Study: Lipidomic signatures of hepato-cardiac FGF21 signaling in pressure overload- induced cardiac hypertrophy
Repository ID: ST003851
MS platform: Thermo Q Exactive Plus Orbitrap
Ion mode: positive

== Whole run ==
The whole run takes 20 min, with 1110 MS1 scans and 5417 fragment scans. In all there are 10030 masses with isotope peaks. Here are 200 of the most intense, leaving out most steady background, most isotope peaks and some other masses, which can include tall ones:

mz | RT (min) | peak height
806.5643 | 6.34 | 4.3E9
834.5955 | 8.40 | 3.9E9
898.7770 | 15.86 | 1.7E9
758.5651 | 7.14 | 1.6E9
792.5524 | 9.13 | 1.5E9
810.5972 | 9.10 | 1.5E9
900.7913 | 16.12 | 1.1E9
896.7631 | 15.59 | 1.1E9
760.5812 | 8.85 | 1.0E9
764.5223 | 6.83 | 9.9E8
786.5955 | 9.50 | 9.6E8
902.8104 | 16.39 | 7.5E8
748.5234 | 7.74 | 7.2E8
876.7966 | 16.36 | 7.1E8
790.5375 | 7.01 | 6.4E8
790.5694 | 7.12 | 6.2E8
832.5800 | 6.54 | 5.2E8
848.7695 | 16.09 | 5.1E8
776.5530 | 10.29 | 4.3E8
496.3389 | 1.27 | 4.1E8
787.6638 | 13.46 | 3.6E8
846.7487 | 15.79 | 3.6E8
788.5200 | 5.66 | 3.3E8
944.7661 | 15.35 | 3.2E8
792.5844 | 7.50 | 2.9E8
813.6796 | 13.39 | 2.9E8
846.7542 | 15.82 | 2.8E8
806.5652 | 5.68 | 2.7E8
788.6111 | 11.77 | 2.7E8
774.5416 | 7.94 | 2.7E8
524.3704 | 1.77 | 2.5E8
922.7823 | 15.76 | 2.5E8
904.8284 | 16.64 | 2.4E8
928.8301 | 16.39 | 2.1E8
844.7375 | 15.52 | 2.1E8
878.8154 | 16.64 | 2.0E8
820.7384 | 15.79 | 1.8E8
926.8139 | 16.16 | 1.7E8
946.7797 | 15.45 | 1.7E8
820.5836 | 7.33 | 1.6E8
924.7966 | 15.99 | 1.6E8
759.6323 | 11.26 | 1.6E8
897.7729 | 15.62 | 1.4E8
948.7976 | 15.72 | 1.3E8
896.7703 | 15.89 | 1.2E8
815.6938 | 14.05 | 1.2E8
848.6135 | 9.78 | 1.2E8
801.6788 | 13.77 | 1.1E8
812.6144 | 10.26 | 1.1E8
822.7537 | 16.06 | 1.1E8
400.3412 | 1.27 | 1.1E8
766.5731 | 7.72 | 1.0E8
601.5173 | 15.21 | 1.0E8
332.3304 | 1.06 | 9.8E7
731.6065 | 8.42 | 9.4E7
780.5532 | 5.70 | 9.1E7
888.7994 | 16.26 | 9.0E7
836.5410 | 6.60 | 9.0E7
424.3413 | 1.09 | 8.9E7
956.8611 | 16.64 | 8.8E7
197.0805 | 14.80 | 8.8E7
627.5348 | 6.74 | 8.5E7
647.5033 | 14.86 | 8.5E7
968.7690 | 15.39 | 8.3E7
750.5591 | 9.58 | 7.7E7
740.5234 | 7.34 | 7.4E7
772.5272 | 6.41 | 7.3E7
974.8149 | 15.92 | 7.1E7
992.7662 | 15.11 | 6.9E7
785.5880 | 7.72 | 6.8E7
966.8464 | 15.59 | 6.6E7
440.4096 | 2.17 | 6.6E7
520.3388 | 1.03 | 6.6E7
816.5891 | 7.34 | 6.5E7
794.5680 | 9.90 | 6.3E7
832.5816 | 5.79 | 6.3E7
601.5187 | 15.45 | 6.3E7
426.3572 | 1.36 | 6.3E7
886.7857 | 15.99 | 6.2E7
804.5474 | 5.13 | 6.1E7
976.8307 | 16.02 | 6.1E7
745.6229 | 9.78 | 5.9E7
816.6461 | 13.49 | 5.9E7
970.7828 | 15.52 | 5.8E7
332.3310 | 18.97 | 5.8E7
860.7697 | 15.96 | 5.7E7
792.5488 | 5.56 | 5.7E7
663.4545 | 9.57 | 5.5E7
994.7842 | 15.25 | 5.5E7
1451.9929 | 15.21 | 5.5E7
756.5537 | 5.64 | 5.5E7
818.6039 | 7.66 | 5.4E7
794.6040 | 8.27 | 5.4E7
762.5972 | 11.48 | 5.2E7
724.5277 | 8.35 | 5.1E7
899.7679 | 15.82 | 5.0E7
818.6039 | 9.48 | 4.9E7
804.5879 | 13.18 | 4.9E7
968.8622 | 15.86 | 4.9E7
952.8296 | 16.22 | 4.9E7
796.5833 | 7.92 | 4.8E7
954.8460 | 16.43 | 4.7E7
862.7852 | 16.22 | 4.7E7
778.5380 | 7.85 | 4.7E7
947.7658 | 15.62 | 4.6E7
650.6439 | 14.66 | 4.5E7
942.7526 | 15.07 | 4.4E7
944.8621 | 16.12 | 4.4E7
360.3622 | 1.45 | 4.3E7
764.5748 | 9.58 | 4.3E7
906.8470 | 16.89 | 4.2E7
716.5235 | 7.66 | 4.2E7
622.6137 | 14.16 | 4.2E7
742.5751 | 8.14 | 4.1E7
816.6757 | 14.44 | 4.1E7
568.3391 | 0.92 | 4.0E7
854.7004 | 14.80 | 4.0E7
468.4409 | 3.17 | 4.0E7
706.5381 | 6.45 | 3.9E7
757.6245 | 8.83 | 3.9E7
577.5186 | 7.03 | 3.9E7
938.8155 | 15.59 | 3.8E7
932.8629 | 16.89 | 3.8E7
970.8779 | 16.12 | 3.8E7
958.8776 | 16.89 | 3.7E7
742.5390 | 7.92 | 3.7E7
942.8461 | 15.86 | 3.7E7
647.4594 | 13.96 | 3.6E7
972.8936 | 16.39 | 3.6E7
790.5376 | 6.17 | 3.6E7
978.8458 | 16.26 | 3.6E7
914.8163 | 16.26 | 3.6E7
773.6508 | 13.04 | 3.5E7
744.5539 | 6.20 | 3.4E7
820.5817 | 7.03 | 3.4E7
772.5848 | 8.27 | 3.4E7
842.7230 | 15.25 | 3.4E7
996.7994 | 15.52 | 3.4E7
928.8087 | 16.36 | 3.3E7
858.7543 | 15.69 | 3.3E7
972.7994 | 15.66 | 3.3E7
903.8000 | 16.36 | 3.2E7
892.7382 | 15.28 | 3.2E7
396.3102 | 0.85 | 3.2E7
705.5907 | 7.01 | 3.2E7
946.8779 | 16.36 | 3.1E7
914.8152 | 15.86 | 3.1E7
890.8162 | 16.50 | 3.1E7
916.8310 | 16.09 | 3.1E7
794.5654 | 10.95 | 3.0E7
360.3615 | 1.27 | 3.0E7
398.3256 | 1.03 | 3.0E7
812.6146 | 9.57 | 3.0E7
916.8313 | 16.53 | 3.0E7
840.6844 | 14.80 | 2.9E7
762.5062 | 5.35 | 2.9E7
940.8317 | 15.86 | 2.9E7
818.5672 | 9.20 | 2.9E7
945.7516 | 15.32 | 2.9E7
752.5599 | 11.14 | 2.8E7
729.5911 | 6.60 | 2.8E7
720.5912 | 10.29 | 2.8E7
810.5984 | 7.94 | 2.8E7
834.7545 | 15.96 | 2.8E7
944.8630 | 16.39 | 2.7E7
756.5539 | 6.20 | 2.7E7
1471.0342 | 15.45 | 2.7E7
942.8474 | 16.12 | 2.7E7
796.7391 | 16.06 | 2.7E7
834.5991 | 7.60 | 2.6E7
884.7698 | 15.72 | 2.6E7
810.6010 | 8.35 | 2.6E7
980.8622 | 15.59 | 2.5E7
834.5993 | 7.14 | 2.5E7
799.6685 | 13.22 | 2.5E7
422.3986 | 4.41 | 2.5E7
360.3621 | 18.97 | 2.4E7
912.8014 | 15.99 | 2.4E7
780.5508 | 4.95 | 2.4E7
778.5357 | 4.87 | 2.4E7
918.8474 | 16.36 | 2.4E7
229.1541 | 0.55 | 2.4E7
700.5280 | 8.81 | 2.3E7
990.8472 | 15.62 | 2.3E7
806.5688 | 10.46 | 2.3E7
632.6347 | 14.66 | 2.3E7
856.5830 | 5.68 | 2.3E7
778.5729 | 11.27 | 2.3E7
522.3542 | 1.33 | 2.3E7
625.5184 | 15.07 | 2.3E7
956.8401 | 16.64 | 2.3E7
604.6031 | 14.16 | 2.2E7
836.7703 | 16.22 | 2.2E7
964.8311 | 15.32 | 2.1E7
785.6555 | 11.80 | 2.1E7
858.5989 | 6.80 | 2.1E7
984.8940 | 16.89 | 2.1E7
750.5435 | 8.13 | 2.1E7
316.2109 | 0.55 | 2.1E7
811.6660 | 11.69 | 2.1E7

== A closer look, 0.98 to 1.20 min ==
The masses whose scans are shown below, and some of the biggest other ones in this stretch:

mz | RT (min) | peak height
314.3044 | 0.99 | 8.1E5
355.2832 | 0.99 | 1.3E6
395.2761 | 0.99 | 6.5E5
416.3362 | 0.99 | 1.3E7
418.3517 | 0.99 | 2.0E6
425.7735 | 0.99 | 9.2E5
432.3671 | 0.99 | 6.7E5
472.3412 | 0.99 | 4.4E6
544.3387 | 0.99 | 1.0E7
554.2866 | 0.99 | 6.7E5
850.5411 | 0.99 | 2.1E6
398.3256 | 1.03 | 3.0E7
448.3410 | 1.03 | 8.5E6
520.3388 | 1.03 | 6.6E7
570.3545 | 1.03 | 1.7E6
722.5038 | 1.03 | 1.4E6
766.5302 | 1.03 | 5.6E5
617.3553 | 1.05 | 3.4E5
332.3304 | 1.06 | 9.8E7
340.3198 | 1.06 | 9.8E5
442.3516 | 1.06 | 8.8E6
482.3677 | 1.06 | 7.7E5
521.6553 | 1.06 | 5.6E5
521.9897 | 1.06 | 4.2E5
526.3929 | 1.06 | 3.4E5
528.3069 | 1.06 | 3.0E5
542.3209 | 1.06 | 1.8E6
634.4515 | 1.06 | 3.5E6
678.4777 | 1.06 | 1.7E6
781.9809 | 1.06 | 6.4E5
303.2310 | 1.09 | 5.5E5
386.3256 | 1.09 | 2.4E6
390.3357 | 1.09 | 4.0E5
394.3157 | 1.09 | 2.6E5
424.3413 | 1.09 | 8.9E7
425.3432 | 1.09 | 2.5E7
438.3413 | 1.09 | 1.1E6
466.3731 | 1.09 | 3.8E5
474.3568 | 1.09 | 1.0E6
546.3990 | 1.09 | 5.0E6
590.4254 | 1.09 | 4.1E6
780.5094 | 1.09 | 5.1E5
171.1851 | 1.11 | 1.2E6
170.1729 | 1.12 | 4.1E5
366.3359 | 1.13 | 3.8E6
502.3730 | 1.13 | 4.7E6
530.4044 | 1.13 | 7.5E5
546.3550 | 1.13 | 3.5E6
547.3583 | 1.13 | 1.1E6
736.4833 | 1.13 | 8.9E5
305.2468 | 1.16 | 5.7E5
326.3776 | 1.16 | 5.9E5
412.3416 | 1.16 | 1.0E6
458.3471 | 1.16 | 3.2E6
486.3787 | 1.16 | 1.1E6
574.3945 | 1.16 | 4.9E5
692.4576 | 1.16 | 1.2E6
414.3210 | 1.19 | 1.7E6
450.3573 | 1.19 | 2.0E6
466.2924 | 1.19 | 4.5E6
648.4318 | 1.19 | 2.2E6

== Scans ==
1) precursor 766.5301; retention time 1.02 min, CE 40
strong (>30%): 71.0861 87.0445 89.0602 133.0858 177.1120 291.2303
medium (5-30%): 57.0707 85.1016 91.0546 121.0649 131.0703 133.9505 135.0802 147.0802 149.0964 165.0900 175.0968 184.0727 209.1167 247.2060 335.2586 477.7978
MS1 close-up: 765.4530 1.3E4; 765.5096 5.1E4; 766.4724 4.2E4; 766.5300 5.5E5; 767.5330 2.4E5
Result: [M+NH4]+ of C39H72O13; a weak lead is CCCCCCCCCc1ccc(OCCOCCOCCOCCOCCOCCOCCOCCOCCOCCOCCOCCO)cc1 or something close to it.
Peaks:
57.0707: C4H9+
71.0861: C5H11+
85.1016: C6H13+
87.0445: C4H7O2+
89.0602: C4H9O2+
91.0546: C7H7+
121.0649: C8H9O+
131.0703: C6H11O3+
133.0858: C6H13O3+
135.0802: C9H11O+
147.0802: C10H11O+
149.0964: C10H13O+
175.0968: C8H15O4+
177.1120: C8H17O4+
209.1167: C12H17O3+
247.2060: C17H27O+
335.2586: C21H35O3+
Possible structures for C39H72O13 [M+NH4]+ (probability):
CCCCCCCCCc1ccc(OCCOCCOCCOCCOCCOCCOCCOCCOCCOCCOCCOCCO)cc1: 0.33
CCCCCCC(C)(C)c1ccc(OCCOCCOCCOCCOCCOCCOCCOCCOCCOCCOCCOCCO)cc1: 0.04
not listed: 0.63

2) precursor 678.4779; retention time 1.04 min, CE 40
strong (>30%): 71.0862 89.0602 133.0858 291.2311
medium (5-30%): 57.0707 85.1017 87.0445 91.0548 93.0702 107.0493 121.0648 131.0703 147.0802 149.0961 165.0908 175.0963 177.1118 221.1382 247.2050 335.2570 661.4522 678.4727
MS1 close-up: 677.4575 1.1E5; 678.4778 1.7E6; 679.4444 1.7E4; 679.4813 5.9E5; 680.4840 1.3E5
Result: [M+NH4]+ of C35H64O11; a weak lead is CCCCCCCCCc1ccc(OCCOCCOCCOCCOCCOCCOCCOCCOCCOCCO)cc1 or something close to it.
Peaks:
57.0707: C4H9+
71.0862: C5H11+
85.1017: C6H13+
87.0445: C4H7O2+
89.0602: C4H9O2+
91.0548: C7H7+
93.0702: C7H9+
107.0493: C7H7O+
121.0648: C8H9O+
131.0703: C6H11O3+
133.0858: C6H13O3+
147.0802: C10H11O+
149.0961: C10H13O+
165.0908: C10H13O2+
175.0963: C8H15O4+
177.1118: C8H17O4+
221.1382: C10H21O5+
247.2050: C17H27O+
291.2311: C19H31O2+
335.2570: C21H35O3+
661.4522: C35H65O11+ loss of NH3
678.4727: C35H68NO11+ (precursor)
Possible structures for C35H64O11 [M+NH4]+ (probability):
CCCCCCCCCc1ccc(OCCOCCOCCOCCOCCOCCOCCOCCOCCOCCO)cc1: 0.18
CCCCCCC(C)(C)c1ccc(OCCOCCOCCOCCOCCOCCOCCOCCOCCOCCO)cc1: 0.14
CC(C)CC(C)CC(C)c1ccc(OCCOCCOCCOCCOCCOCCOCCOCCOCCOCCO)cc1: 0.06
not listed: 0.62

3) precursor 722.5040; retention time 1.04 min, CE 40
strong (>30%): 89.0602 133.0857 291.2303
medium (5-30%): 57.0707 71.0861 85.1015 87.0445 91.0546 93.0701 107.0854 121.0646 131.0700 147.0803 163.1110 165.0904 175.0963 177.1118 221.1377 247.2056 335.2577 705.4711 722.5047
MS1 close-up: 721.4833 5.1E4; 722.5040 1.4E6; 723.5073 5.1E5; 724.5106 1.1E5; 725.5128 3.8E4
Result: [M+NH4]+ of C37H68O12; a weak lead is CCCCCCCCCc1ccc(OCCOCCOCCOCCOCCOCCOCCOCCOCCOCCOCCO)cc1 or something close to it. Class: Phenol ethers.
Peaks:
57.0707: C4H9+
71.0861: C5H11+
85.1015: C6H13+
87.0445: C4H7O2+
89.0602: C4H9O2+
91.0546: C7H7+
93.0701: C7H9+
107.0854: C8H11+
121.0646: C8H9O+
131.0700: C6H11O3+
133.0857: C6H13O3+
147.0803: C10H11O+
175.0963: C8H15O4+
177.1118: C8H17O4+
221.1377: C10H21O5+
247.2056: C17H27O+
335.2577: C21H35O3+
722.5047: C37H72NO12+ (precursor)
Possible structures for C37H68O12 [M+NH4]+ (probability):
CCCCCCCCCc1ccc(OCCOCCOCCOCCOCCOCCOCCOCCOCCOCCOCCO)cc1: 0.37
CCCCCCC(C)(C)c1ccc(OCCOCCOCCOCCOCCOCCOCCOCCOCCOCCOCCO)cc1: 0.11
CCC(C)CCC(CC)c1ccc(OCCOCCOCCOCCOCCOCCOCCOCCOCCOCCOCCO)cc1: 0.06
not listed: 0.46

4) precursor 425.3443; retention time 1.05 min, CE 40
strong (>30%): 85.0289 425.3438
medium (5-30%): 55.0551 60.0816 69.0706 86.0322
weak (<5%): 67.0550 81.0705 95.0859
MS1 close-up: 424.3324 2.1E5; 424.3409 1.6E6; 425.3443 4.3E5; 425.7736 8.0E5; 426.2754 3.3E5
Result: Low-mass fragments fit 85.0289 C4H5O2+, 69.0706 C5H9+, 60.0816 C3H10N+, 55.0551 C4H7+. The spectrum may be mixed.

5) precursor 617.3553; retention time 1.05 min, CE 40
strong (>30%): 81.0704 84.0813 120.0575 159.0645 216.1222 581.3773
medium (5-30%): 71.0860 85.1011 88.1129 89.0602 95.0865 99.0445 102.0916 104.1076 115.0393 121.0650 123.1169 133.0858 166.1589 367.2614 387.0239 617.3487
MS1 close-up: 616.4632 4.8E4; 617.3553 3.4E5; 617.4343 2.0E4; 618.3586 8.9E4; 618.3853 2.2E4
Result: Low-mass fragments fit 166.1589 C11H20N+, 123.1169 C9H15+, 115.0393 C5H7O3+, 104.1076 C5H14NO+, 95.0865 C7H11+, 89.0602 C4H9O2+, 88.1129 C5H14N+, 85.1011 C6H13+, 84.0813 C5H10N+, 81.0704 C6H9+, 71.0860 C5H11+.

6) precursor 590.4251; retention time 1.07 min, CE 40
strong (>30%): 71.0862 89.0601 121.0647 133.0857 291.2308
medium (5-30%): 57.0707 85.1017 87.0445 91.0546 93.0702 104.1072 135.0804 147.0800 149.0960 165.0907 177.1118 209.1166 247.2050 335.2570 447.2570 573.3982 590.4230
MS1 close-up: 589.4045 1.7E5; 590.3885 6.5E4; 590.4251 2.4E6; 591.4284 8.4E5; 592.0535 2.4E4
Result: [M+NH4]+ of C31H56O9; a weak lead is CCCCCCCCCc1ccc(OCCOCCOCCOCCOCCOCCOCCOCCO)cc1 or something close to it. Class: Phenol ethers.
Peaks:
57.0707: C4H9+
71.0862: C5H11+
85.1017: C6H13+
87.0445: C4H7O2+
91.0546: C7H7+
93.0702: C7H9+
121.0647: C8H9O+
135.0804: C9H11O+
147.0800: C10H11O+
149.0960: C10H13O+
165.0907: C10H13O2+
209.1166: C12H17O3+
247.2050: C17H27O+
573.3982: C31H57O9+ loss of NH3
590.4230: C31H60NO9+ (precursor)
Possible structures for C31H56O9 [M+NH4]+ (probability):
CCCCCCCCCc1ccc(OCCOCCOCCOCCOCCOCCOCCOCCO)cc1: 0.30
CCCCCCC(C)(C)c1ccc(OCCOCCOCCOCCOCCOCCOCCOCCO)cc1: 0.20
not listed: 0.50

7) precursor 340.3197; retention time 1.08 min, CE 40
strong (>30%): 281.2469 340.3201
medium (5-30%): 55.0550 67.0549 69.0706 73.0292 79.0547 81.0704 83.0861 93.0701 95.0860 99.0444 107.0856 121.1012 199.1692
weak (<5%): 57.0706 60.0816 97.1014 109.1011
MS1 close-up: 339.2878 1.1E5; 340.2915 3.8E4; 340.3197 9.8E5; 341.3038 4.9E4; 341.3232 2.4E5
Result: Likely the lipid FA 16:1 ester of choline (C21H42NO2, [M]+).
Peaks:
55.0550: C4H7+
67.0549: C5H7+
69.0706: C5H9+
73.0292: C3H5O2+
79.0547: C6H7+
81.0704: C6H9+
83.0861: C6H11+
93.0701: C7H9+
95.0860: C7H11+
99.0444: C5H7O2+
107.0856: C8H11+
109.1011: C8H13+
121.1012: C9H13+
199.1692: C12H23O2+
281.2469: C18H33O2+ loss of C3H9N
340.3201: C21H42NO2+ (precursor)

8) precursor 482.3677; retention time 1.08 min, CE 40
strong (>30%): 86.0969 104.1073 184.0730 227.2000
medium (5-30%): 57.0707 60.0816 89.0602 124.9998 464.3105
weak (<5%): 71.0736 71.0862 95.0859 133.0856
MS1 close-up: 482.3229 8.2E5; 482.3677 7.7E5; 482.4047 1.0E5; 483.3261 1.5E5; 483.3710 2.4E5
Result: Low-mass fragments fit 104.1073 C5H14NO+, 89.0602 C4H9O2+, 86.0969 C5H12N+, 60.0816 C3H10N+, 57.0707 C4H9+. The spectrum may be mixed.

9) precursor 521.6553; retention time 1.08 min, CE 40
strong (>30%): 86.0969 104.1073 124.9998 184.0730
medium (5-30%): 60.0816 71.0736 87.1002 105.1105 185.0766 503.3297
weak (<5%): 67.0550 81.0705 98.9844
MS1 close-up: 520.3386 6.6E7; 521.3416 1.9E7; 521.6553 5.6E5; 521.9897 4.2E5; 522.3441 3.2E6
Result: Low-mass fragments fit 104.1073 C5H14NO+, 86.0969 C5H12N+, 60.0816 C3H10N+. The spectrum may be mixed.

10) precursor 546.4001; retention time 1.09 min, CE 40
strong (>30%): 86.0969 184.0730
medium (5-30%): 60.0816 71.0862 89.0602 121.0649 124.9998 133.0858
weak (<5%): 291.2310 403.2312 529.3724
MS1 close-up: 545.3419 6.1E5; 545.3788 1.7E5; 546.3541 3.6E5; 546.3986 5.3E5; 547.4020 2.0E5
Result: Low-mass fragments fit 89.0602 C4H9O2+, 86.0969 C5H12N+, 71.0862 C5H11+, 60.0816 C3H10N+. The spectrum may be mixed.

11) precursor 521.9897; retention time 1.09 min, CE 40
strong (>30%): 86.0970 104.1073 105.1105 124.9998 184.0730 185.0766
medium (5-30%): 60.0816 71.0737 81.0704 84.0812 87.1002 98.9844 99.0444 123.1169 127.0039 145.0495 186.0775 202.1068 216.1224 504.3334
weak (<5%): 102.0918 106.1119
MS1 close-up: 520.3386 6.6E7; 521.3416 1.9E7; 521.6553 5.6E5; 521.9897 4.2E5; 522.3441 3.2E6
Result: Low-mass fragments fit 127.0039 C5H3O4+, 123.1169 C9H15+, 104.1073 C5H14NO+, 86.0970 C5H12N+, 84.0812 C5H10N+, 81.0704 C6H9+, 60.0816 C3H10N+. The spectrum may be mixed.

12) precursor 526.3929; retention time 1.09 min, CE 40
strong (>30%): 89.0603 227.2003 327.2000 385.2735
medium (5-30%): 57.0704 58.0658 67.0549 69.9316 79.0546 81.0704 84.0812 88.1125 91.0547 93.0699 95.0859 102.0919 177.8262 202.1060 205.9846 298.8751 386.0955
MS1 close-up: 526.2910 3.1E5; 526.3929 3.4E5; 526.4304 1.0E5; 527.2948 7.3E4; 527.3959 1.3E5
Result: Ion formula C26H56NO9+; adduct and structure open. Class: Fatty Acyls. This scan alone may not settle the call. The spectrum may be mixed.
Peaks:
57.0704: C4H9+
67.0549: C5H7+
79.0546: C6H7+
81.0704: C6H9+
89.0603: C4H9O2+
91.0547: C7H7+
93.0699: C7H9+
95.0859: C7H11+
227.2003: C14H27O2+

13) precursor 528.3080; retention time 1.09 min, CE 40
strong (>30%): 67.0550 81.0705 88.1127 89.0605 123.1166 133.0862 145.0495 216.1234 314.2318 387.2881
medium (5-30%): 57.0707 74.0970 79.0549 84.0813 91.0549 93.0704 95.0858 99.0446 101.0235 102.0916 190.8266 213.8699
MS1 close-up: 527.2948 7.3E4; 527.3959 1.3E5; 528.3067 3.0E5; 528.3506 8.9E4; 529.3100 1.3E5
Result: A weak lead: CAR 22:5;O, C29H47NO5, [M+K]+. This ion alone may not settle the call.
Peaks:
57.0707: C4H9+
67.0550: C5H7+
74.0970: C4H12N+
79.0549: C6H7+
81.0705: C6H9+
84.0813: C5H10N+
88.1127: C5H14N+
91.0549: C7H7+
93.0704: C7H9+
95.0858: C7H11+
99.0446: C5H7O2+
101.0235: C4H5O3+
102.0916: C5H12NO+
123.1166: C9H15+
145.0495: C6H9O4+
216.1234: C10H18NO4+
314.2318: C17H32NO4+
387.2881: C25H39O3+

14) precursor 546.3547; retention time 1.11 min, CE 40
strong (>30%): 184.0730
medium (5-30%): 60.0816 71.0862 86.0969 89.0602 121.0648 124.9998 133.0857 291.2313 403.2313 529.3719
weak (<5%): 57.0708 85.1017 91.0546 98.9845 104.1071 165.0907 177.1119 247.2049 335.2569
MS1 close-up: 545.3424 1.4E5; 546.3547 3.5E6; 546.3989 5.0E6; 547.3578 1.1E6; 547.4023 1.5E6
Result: C28H53NO7P+; most likely C28H52NO7P as [M+H]+. No structure assigned. Class: Glycerophospholipids. The spectrum may be mixed.
Peaks:
57.0708: C4H9+
60.0816: C3H10N+
71.0862: C5H11+
86.0969: C5H12N+
121.0648: C8H9O+
124.9998: C2H6O4P+
165.0907: C10H13O2+
184.0730: C5H15NO4P+
247.2049: C17H27O+
291.2313: C19H31O2+

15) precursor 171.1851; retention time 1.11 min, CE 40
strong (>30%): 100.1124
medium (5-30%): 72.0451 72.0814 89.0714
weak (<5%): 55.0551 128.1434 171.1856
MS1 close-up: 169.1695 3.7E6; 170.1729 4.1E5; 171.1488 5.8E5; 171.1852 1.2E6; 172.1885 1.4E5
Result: C10H23N2+; most likely C10H22N2 as [M+H]+. No structure assigned.
Peaks:
55.0551: C4H7+
72.0814: C4H10N+ loss of C6H13N
100.1124: C6H14N+ loss of C4H9N
128.1434: C8H18N+ loss of C2H5N
171.1856: C10H23N2+ (precursor)

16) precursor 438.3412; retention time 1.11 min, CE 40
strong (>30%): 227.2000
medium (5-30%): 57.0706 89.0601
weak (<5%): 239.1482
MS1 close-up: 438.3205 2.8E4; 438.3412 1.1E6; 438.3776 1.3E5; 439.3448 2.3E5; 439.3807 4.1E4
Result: Likely CCCCCCCCCCCC(=O)OCCOCCOCCOCCOCCO or a close isomer (C22H44O7, [M+NH4]+). Class: Fatty Acyls.
Peaks:
57.0706: C4H9+
89.0601: C4H9O2+
227.2000: C14H27O2+
239.1482: C10H23O6+

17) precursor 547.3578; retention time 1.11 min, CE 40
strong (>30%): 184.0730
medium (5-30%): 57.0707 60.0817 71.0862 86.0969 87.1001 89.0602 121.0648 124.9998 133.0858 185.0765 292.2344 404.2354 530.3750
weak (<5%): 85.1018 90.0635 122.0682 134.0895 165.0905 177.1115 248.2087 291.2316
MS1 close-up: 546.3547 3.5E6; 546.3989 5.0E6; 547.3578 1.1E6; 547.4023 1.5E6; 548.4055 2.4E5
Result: A weak lead: PC 20:1, C28H54NO8P, [M+H-H2O]+. The selected precursor is its M+1 isotope peak. The spectrum may be mixed.

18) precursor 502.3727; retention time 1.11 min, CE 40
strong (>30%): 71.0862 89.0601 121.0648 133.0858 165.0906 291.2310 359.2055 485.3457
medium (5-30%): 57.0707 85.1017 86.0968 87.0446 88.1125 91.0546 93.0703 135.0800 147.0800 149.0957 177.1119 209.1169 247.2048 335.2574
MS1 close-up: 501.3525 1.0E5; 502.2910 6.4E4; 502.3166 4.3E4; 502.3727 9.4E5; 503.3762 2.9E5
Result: C27H52NO7+; most likely C27H48O7 as [M+NH4]+. No structure assigned. Class: Benzene and substituted derivatives.
Peaks:
57.0707: C4H9+
71.0862: C5H11+
85.1017: C6H13+
87.0446: C4H7O2+
91.0546: C7H7+
93.0703: C7H9+
121.0648: C8H9O+
135.0800: C9H11O+
147.0800: C10H11O+
149.0957: C10H13O+
165.0906: C10H13O2+
209.1169: C12H17O3+
359.2055: C18H31O7+
485.3457: C27H49O7+ loss of NH3
Possible structures for C27H48O7 [M+NH4]+ (probability):
CCCCCCC(C)(C)c1ccc(OCCOCCOCCOCCOCCOCCO)cc1: 0.21
CCCCCCCCCc1ccc(OCCOCCOCCOCCOCCOCCO)cc1: 0.14
not listed: 0.65

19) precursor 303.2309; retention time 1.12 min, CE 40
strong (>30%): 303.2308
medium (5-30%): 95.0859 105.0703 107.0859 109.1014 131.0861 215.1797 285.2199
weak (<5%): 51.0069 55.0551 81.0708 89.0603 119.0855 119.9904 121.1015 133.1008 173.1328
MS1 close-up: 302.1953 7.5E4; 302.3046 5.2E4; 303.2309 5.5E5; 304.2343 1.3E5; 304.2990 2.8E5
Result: Ion formula C20H31O2+; adduct and structure open.
Peaks:
55.0551: C4H7+
81.0708: C6H9+
95.0859: C7H11+
105.0703: C8H9+
107.0859: C8H11+
109.1014: C8H13+
119.0855: C9H11+
121.1015: C9H13+
131.0861: C10H11+
133.1008: C10H13+
173.1328: C13H17+
215.1797: C16H23+ loss of C4H8O2
303.2308: C20H31O2+ (precursor)
Possible structures (probability):
C=C1CC23CCC1CC2C1(C)CCCC(C)(OC=O)C1CC3 as [M+H]+: 0.07
aphidicolin, CC1(CO)C(O)CCC2(C)C1CCC1CC3CC12CCC3(O)CO as [M+H-2H2O]+: 0.04
C#CC1(O)CCC2C3CCC4CC(O)CCC4C3CCC21C as [M+H]+: 0.04
not listed: 0.85

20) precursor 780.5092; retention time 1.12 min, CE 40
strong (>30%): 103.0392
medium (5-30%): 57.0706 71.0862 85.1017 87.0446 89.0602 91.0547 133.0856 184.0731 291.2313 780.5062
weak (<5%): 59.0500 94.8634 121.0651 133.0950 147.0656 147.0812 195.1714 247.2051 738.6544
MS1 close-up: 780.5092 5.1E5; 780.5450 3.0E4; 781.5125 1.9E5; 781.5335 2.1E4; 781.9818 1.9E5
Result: [M+NH4]+ of C39H70O14; best candidate, uncertain: CCCCCCCCCc1ccc(OCCOCCOCCOCCOCCOCCOCCOCCOCCOCCOCCOCC(=O)O)cc1.
Peaks:
57.0706: C4H9+
71.0862: C5H11+
85.1017: C6H13+
87.0446: C4H7O2+
89.0602: C4H9O2+
91.0547: C7H7+
103.0392: C4H7O3+
121.0651: C8H9O+
133.0856: C6H13O3+
147.0656: C6H11O4+
147.0812: C10H11O+
247.2051: C17H27O+
291.2313: C19H31O2+
780.5062: C39H74NO14+ (precursor)
Possible structures for C39H70O14 [M+NH4]+ (probability):
CCCCCCCCCc1ccc(OCCOCCOCCOCCOCCOCCOCCOCCOCCOCCOCCOCC(=O)O)cc1: 0.68
not listed: 0.32

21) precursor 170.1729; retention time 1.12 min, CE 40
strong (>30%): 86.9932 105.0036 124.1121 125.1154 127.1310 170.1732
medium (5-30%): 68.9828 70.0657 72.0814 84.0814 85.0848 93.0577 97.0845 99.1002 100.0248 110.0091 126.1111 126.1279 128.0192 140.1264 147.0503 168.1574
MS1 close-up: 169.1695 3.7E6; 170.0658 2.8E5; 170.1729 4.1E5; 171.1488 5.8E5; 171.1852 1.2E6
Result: Ion formula C10H21N2+; adduct and structure open. The selected precursor is its M+1 isotope peak.

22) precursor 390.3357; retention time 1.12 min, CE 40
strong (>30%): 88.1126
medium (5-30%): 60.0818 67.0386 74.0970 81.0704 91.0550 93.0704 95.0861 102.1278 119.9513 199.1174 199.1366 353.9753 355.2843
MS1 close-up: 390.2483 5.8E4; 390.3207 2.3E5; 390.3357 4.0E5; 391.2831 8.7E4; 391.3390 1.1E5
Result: Tentative composition C25H44NO2+.
Peaks:
60.0818: C3H10N+
74.0970: C4H12N+
81.0704: C6H9+
88.1126: C5H14N+
91.0550: C7H7+
93.0704: C7H9+
95.0861: C7H11+
102.1278: C6H16N+

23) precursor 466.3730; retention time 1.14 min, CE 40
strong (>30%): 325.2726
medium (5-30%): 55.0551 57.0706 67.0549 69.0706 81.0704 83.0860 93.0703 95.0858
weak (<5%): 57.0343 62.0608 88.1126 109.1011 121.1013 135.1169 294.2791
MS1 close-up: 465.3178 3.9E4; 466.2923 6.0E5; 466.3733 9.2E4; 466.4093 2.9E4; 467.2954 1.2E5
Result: Ion formula C24H52NO7+; adduct and structure open. This ion alone may not settle the call. Much of the strong signal is not assigned to this ion. The spectrum may be mixed.

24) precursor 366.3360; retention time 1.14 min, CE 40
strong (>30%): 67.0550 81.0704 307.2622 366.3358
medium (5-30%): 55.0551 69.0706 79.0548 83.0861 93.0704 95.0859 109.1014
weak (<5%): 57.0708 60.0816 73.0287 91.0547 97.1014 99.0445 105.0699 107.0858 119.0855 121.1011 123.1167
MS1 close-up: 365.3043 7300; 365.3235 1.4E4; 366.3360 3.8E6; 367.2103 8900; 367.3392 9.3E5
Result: A weak lead: FA 18:2 ester of choline, C23H44NO2, [M]+.
Peaks:
55.0551: C4H7+
60.0816: C3H10N+
67.0550: C5H7+
69.0706: C5H9+
79.0548: C6H7+
81.0704: C6H9+
83.0861: C6H11+
91.0547: C7H7+
93.0704: C7H9+
95.0859: C7H11+
99.0445: C5H7O2+
107.0858: C8H11+
109.1014: C8H13+
121.1011: C9H13+
123.1167: C9H15+
307.2622: C20H35O2+ loss of C3H9N
366.3358: C23H44NO2+ (precursor)

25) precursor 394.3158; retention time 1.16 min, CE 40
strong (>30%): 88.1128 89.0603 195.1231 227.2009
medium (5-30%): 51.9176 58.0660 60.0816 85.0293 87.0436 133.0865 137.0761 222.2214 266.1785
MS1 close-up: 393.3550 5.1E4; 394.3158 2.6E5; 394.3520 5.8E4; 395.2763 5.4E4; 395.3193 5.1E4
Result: Tentative composition C20H44NO6+.
Peaks:
85.0293: C4H5O2+
87.0436: C4H7O2+
89.0603: C4H9O2+
133.0865: C6H13O3+
195.1231: C8H19O5+

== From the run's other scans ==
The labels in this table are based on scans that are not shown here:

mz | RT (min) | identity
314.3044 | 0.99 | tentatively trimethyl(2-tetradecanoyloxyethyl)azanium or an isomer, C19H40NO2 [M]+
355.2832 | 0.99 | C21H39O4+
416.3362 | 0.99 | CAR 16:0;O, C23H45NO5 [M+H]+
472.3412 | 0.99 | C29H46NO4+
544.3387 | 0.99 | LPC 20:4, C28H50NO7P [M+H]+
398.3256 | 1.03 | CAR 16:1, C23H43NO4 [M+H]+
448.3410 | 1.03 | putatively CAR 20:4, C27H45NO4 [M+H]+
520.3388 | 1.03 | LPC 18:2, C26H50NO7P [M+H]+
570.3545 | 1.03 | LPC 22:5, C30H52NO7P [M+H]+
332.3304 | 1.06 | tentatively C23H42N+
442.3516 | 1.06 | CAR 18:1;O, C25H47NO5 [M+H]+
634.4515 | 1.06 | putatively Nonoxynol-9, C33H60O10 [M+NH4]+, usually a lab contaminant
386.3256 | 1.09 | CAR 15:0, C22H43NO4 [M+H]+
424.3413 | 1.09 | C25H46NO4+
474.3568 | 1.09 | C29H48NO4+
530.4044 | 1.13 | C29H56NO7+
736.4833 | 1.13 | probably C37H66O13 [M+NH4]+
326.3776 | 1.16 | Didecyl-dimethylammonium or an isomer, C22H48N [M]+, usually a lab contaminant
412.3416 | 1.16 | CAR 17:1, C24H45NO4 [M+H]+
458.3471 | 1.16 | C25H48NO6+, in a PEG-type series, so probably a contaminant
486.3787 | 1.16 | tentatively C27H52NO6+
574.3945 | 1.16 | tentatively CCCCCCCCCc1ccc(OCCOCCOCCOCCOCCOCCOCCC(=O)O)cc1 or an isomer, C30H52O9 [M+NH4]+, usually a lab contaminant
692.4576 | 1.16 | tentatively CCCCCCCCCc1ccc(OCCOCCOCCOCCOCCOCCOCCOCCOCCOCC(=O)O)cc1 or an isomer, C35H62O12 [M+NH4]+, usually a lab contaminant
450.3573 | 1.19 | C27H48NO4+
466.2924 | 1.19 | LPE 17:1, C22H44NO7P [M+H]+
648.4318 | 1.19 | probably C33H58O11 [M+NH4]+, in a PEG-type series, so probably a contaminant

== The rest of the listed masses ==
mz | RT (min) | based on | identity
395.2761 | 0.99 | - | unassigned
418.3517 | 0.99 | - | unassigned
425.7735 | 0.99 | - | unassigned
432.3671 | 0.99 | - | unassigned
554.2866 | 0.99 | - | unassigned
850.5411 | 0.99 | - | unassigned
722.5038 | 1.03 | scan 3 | tentatively CCCCCCCCCc1ccc(OCCOCCOCCOCCOCCOCCOCCOCCOCCOCCOCCO)cc1 or an isomer, C37H68O12 [M+NH4]+, usually a lab contaminant
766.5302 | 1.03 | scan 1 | tentatively CCCCCCCCCc1ccc(OCCOCCOCCOCCOCCOCCOCCOCCOCCOCCOCCOCCO)cc1 or an isomer, C39H72O13 [M+NH4]+, usually a lab contaminant
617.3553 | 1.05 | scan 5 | unassigned
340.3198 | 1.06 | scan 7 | likely FA 16:1 ester of choline, C21H42NO2 [M]+
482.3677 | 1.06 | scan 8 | unassigned
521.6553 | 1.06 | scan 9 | unassigned
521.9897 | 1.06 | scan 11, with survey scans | probably an isotope peak of 521.6553
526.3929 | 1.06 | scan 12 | probably C26H56NO9+ (the spectrum may be mixed)
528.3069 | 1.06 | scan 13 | tentatively CAR 22:5;O, C29H47NO5 [M+K]+
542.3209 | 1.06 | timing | probably [M+Na]+ of the molecule that gives 520.3388 (LPC 18:2)
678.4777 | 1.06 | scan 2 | tentatively CCCCCCCCCc1ccc(OCCOCCOCCOCCOCCOCCOCCOCCOCCOCCO)cc1 or an isomer, C35H64O11 [M+NH4]+, usually a lab contaminant
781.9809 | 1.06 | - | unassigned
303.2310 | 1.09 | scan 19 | C20H31O2+
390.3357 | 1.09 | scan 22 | tentatively C25H44NO2+
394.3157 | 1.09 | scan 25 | tentatively C20H44NO6+
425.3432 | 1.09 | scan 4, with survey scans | probably an isotope peak of 424.3413
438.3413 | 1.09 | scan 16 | likely CCCCCCCCCCCC(=O)OCCOCCOCCOCCOCCO or an isomer, C22H44O7 [M+NH4]+, usually a lab contaminant
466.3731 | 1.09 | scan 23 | probably C24H52NO7+ (the spectrum may be mixed)
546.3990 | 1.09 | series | likely a PEG-type polymer or detergent, one of a series with steps of C2H4O
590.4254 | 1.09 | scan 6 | tentatively CCCCCCCCCc1ccc(OCCOCCOCCOCCOCCOCCOCCOCCO)cc1 or an isomer, C31H56O9 [M+NH4]+, usually a lab contaminant
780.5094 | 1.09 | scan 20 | tentatively CCCCCCCCCc1ccc(OCCOCCOCCOCCOCCOCCOCCOCCOCCOCCOCCOCC(=O)O)cc1, C39H70O14 [M+NH4]+, usually a lab contaminant
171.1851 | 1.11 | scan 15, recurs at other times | probably C10H22N2 [M+H]+ (perhaps background, or a peak's tail)
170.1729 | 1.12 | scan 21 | perhaps an isotope peak of C10H21N2+
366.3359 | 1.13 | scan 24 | tentatively FA 18:2 ester of choline, C23H44NO2 [M]+
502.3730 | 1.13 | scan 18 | probably C27H48O7 [M+NH4]+, in a PEG-type series, so probably a contaminant
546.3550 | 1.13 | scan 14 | probably C28H52NO7P [M+H]+ (the spectrum may be mixed)
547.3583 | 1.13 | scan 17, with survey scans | probably an isotope peak of 546.3550
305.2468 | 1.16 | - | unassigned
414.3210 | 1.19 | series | likely a PEG-type polymer or detergent, one of a series with steps of C2H4O

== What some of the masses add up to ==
- At 1.03 min, 2 masses probably come from one molecule, LPC 18:2 (C26H50NO7P): 520.3388 [M+H]+ and 542.3209 [M+Na]+.